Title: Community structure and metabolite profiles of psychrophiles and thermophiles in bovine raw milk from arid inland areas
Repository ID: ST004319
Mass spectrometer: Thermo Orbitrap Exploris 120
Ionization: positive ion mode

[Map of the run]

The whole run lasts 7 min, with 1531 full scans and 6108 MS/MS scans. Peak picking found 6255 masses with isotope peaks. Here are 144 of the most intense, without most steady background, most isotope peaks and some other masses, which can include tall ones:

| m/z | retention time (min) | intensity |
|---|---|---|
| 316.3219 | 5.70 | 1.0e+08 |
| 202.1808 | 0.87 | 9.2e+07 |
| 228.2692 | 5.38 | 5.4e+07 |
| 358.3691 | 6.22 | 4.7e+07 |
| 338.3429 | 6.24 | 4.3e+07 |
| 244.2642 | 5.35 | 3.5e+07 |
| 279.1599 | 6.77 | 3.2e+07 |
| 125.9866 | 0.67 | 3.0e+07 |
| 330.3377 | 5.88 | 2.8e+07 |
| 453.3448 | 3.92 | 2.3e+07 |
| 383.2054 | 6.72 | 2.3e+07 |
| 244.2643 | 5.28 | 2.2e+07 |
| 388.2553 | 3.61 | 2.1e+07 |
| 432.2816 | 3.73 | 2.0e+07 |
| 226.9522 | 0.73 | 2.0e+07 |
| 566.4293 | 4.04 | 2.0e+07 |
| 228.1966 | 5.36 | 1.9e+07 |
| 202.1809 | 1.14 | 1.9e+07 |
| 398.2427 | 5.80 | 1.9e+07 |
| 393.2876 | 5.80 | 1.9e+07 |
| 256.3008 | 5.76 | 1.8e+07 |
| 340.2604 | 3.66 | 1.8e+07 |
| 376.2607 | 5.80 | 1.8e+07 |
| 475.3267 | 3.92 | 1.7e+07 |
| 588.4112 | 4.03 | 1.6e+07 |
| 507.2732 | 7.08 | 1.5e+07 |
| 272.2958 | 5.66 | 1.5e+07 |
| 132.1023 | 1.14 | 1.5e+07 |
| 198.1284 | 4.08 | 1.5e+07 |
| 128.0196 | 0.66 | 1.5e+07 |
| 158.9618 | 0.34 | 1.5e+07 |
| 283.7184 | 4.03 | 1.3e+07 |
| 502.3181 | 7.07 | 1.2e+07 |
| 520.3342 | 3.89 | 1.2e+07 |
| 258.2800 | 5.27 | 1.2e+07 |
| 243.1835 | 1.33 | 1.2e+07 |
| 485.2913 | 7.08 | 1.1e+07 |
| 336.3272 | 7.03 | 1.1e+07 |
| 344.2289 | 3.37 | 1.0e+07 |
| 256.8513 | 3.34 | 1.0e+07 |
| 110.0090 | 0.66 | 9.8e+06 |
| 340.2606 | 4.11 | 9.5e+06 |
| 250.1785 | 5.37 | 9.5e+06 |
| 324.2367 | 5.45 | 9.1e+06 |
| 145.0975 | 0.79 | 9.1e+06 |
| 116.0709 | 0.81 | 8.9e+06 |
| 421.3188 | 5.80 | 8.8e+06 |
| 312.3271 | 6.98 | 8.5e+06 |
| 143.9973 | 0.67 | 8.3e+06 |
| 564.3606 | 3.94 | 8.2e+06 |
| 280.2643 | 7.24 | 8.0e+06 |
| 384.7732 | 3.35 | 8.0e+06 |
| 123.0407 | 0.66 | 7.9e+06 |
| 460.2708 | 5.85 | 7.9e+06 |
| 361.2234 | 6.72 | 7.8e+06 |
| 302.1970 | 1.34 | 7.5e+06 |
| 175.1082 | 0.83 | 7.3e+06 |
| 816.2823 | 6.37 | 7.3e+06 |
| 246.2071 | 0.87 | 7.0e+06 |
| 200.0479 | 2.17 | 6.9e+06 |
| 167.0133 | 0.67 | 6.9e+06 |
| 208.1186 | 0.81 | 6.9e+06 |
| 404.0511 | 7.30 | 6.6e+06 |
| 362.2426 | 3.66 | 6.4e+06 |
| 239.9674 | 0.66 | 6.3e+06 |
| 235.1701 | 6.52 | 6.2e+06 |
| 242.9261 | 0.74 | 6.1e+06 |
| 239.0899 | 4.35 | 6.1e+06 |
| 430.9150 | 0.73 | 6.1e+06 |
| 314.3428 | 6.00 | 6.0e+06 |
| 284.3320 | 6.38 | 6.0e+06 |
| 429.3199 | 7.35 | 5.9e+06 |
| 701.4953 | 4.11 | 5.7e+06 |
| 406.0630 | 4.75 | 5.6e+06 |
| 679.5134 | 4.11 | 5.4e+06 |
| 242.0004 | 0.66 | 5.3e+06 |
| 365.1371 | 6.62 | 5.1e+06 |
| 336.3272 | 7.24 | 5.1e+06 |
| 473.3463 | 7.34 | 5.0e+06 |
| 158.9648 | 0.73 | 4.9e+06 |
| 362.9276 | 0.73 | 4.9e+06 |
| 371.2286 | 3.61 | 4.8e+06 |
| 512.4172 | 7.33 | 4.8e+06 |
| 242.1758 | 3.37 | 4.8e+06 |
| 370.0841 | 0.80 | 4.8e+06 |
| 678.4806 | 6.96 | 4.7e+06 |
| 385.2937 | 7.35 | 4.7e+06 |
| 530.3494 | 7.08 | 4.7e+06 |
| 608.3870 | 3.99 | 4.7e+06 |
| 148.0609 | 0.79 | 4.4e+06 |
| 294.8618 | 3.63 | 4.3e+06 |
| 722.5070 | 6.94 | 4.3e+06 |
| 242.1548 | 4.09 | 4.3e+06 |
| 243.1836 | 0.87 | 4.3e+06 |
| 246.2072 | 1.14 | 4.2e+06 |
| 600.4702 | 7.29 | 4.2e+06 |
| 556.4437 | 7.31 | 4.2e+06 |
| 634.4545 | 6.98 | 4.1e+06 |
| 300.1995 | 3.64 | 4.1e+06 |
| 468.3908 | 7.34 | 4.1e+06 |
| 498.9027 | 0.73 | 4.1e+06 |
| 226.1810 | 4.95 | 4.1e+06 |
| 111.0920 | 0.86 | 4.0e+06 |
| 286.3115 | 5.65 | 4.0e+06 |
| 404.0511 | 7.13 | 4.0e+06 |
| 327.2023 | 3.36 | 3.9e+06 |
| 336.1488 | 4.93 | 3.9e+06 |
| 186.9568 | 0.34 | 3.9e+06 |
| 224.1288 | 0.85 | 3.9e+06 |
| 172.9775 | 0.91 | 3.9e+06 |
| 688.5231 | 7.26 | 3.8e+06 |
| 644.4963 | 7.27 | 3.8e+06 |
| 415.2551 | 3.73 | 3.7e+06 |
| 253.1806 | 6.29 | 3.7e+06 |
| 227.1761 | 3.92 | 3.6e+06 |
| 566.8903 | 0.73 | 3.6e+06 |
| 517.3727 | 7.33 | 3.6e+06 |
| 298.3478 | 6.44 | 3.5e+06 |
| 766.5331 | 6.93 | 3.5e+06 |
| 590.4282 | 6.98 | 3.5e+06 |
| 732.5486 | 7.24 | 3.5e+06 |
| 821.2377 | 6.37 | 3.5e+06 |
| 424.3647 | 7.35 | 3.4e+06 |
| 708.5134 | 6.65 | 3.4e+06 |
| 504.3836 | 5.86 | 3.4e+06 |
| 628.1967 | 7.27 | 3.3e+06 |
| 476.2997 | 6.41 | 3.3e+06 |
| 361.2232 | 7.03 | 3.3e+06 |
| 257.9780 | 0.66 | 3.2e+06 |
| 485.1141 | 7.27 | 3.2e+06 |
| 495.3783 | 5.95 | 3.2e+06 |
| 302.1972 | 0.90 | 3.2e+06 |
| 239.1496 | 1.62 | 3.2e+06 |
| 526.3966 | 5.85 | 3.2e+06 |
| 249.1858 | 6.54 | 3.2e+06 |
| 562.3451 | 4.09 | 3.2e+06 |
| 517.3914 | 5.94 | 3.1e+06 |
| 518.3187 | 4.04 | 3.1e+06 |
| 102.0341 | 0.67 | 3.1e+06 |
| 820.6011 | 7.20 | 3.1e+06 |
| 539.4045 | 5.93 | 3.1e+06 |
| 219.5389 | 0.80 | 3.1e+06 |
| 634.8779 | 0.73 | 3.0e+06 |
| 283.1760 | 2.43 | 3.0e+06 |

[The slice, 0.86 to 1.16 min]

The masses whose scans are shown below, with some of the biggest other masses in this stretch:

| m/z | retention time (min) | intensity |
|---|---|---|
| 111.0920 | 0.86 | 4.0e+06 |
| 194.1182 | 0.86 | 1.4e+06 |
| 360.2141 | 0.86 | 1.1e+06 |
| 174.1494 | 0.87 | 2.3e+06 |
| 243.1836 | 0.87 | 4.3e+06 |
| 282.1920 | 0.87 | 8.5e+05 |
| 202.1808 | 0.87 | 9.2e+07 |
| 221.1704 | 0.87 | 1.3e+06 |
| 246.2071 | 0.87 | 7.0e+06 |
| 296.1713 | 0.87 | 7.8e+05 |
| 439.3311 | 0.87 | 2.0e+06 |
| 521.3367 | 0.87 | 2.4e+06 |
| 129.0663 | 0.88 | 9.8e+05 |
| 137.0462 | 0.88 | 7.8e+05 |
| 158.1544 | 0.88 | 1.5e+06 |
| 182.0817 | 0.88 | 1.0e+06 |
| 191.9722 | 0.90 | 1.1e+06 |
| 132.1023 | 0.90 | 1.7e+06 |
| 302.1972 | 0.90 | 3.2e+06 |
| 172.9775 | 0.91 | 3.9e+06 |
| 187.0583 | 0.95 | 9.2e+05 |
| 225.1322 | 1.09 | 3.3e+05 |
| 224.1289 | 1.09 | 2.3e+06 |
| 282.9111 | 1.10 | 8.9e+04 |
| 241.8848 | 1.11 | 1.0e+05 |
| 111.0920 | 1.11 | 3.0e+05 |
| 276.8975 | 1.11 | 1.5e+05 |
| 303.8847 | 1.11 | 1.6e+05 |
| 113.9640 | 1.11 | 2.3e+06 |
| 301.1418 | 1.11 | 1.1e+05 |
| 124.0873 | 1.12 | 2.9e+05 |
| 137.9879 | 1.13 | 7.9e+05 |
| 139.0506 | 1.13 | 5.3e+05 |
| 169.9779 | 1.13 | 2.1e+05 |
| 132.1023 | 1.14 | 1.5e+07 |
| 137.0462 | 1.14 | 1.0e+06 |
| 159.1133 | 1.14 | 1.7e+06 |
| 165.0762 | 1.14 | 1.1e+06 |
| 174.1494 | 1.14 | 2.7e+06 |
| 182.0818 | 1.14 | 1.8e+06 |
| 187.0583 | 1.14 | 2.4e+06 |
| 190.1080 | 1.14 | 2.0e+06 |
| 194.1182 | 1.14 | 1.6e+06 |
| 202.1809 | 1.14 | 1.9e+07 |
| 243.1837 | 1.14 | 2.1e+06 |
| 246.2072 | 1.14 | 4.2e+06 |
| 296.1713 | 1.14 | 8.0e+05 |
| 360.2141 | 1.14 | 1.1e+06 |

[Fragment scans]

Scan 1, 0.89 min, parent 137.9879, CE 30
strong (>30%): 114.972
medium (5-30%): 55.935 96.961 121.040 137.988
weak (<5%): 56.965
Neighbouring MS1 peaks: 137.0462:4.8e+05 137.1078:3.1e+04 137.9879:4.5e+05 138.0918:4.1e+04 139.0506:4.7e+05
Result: Reads as inorganic or metal-containing ion.

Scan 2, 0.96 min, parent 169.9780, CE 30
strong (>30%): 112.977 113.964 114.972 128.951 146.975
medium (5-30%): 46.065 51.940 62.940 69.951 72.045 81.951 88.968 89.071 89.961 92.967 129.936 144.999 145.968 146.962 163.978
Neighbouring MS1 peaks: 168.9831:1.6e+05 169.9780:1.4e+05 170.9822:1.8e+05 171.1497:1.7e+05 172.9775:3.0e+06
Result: Reads as inorganic or metal-containing ion.

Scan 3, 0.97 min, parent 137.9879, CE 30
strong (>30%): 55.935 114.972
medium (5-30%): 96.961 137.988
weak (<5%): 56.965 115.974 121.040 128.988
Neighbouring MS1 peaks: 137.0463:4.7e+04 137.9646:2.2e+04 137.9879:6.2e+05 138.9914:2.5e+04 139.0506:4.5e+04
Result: Reads as inorganic or metal-containing ion.

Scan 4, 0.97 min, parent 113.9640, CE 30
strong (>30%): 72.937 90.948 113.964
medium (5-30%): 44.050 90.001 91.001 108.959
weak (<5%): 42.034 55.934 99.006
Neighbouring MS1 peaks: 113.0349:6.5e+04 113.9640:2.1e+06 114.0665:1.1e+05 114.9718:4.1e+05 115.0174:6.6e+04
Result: Reads as iron adduct ion (FeC2H4NO+).

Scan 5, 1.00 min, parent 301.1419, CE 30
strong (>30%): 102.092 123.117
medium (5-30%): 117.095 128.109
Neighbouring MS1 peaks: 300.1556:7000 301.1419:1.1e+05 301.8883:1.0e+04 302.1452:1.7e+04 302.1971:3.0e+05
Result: Ion formula C16H22NaO4+; adduct and structure open. Another ion of the same compound would help confirm this. Some main peaks are unassigned, so the spectrum may be mixed.

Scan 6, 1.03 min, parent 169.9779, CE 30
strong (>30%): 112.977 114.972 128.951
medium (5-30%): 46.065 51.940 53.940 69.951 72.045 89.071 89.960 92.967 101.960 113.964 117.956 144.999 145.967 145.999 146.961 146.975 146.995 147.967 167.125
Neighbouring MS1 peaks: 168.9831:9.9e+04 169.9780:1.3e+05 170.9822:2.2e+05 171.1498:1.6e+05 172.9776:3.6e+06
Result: Reads as inorganic or metal-containing ion. The spectrum may be mixed.

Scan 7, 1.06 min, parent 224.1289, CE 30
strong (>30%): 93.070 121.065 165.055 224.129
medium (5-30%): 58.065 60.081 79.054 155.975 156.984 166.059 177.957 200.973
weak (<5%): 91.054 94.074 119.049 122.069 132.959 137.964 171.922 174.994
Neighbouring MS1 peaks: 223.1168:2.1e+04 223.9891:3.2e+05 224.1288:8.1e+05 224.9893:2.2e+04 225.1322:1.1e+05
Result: Ion formula C12H18NO3+; adduct and structure open.
Peak assignments:
58.065 C3H8N+ (C9H10O3 lost)
60.081 C3H10N+ (C9H8O3 lost)
79.054 C6H7+ (C6H11NO3 lost)
93.070 C7H9+ (C5H9NO3 lost)
121.065 C8H9O+ (C4H9NO2 lost)
165.055 C9H9O3+ (C3H9N lost)
224.129 precursor

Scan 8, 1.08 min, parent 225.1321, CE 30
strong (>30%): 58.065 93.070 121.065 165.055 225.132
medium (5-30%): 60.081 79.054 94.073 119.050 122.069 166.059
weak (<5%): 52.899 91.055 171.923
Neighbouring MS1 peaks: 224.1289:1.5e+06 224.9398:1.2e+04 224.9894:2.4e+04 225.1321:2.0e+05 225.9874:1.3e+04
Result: Ion formula C12H18NO3+; adduct and structure open. The selected precursor is its M+1 isotope peak.

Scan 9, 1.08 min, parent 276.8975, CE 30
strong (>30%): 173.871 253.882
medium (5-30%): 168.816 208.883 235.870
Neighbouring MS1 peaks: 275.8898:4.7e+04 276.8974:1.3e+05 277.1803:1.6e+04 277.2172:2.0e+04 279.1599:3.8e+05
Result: Reads as inorganic or metal-containing ion.

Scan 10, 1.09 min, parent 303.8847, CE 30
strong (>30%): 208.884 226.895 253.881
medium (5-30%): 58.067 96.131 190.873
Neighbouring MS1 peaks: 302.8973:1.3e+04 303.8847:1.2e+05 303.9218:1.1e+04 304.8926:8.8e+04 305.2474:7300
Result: Reads as inorganic or metal-containing ion.

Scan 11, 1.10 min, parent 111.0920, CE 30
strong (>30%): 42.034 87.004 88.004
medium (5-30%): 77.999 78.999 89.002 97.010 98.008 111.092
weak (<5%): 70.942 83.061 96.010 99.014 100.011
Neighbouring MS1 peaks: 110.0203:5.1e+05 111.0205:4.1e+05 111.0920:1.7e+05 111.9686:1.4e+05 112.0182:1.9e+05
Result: Best ion formula, uncertain: C6H11N2+. This spectrum alone may not be enough to confirm it. Some main peaks are unassigned, so the spectrum may be mixed. The spectrum may be mixed.

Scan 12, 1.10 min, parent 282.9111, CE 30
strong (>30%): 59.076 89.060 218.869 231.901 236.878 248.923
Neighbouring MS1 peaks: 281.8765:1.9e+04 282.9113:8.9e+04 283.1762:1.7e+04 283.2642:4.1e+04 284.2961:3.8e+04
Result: Reads as inorganic or metal-containing ion.

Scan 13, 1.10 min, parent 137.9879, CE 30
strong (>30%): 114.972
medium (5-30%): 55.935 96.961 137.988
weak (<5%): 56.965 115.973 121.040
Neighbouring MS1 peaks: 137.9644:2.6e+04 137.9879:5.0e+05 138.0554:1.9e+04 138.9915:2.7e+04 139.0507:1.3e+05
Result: Reads as inorganic or metal-containing ion.

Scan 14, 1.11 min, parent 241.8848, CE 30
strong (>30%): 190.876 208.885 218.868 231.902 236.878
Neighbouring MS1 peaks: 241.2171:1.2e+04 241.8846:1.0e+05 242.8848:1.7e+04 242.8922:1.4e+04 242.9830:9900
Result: Reads as inorganic or metal-containing ion.

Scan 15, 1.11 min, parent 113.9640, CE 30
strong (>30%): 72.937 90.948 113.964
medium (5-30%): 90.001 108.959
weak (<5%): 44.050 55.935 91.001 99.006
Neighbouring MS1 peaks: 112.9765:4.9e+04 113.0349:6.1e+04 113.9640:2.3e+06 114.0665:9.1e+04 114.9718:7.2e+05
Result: Reads as iron adduct ion (FeC2H4NO+).

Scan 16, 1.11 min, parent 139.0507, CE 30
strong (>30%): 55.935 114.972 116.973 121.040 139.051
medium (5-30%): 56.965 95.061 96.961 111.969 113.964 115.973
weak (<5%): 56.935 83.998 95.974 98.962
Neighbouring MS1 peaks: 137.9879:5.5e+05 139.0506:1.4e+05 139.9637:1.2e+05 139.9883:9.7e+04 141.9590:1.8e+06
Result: Likely formula C6H6N2O2 ([M+H]+, ion C6H7N2O2+). Some main peaks are unassigned, so the spectrum may be mixed.

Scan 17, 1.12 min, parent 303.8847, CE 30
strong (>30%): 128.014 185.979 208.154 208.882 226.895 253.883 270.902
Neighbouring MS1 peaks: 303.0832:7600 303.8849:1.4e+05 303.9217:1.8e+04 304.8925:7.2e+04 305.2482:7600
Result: Reads as inorganic or metal-containing ion.

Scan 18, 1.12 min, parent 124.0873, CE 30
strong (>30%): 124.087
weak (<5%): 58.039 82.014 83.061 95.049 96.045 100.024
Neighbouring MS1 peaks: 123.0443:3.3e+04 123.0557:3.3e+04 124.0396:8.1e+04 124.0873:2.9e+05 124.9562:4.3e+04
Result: Best ion formula, uncertain: C6H10N3+. A better scan would help confirm this.

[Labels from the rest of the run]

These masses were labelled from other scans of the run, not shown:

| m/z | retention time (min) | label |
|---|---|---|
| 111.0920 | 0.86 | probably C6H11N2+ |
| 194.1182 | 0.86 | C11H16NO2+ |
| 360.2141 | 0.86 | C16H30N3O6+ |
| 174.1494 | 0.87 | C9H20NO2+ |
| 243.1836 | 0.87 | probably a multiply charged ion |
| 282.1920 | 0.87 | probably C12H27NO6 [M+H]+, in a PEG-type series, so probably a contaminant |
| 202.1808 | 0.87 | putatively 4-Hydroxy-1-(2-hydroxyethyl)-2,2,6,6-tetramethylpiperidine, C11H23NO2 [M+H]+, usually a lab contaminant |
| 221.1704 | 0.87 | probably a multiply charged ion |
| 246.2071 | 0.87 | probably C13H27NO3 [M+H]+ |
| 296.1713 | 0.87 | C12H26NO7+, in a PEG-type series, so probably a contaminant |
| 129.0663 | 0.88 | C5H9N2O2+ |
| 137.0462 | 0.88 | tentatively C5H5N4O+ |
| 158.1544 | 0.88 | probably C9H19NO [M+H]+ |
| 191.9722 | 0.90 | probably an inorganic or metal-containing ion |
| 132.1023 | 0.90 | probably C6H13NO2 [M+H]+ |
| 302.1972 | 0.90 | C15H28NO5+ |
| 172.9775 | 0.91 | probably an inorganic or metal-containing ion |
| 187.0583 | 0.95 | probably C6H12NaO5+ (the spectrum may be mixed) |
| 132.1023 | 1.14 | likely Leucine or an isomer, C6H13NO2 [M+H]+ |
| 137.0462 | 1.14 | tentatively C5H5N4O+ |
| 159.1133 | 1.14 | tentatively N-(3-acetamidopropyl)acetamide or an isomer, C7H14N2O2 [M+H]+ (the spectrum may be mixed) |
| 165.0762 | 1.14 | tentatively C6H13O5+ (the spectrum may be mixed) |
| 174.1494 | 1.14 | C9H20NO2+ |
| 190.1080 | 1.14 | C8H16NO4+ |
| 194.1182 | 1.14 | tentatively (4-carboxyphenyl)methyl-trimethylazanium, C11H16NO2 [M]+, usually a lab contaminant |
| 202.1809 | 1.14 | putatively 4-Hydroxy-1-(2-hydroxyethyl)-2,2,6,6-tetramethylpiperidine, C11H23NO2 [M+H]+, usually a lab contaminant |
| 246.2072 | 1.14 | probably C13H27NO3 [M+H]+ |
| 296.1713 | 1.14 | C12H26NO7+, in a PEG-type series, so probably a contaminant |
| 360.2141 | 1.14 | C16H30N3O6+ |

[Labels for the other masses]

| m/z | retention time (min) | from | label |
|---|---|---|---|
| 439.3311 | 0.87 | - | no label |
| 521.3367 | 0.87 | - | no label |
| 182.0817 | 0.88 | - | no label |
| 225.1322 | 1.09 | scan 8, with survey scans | probably an isotope peak of 224.1289 |
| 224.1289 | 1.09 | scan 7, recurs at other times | C12H18NO3+ (perhaps background, or a peak's tail) |
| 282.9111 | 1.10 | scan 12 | probably an inorganic or metal-containing ion |
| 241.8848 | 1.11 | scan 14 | probably an inorganic or metal-containing ion |
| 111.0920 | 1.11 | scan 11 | tentatively C6H11N2+ (the spectrum may be mixed) |
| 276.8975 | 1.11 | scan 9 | probably an inorganic or metal-containing ion |
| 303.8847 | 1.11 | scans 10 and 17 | probably an inorganic or metal-containing ion |
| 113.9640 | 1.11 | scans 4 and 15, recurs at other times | probably an iron adduct ion (perhaps background, or a peak's tail) |
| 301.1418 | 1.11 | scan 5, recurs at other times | probably C16H22NaO4+ (the spectrum may be mixed) (perhaps background, or a peak's tail) |
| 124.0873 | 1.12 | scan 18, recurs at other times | tentatively C6H10N3+ (perhaps background, or a peak's tail) |
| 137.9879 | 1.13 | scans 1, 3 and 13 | probably an inorganic or metal-containing ion |
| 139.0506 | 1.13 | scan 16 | probably C6H6N2O2 [M+H]+ (the spectrum may be mixed) |
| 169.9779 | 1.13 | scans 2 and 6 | probably an inorganic or metal-containing ion |
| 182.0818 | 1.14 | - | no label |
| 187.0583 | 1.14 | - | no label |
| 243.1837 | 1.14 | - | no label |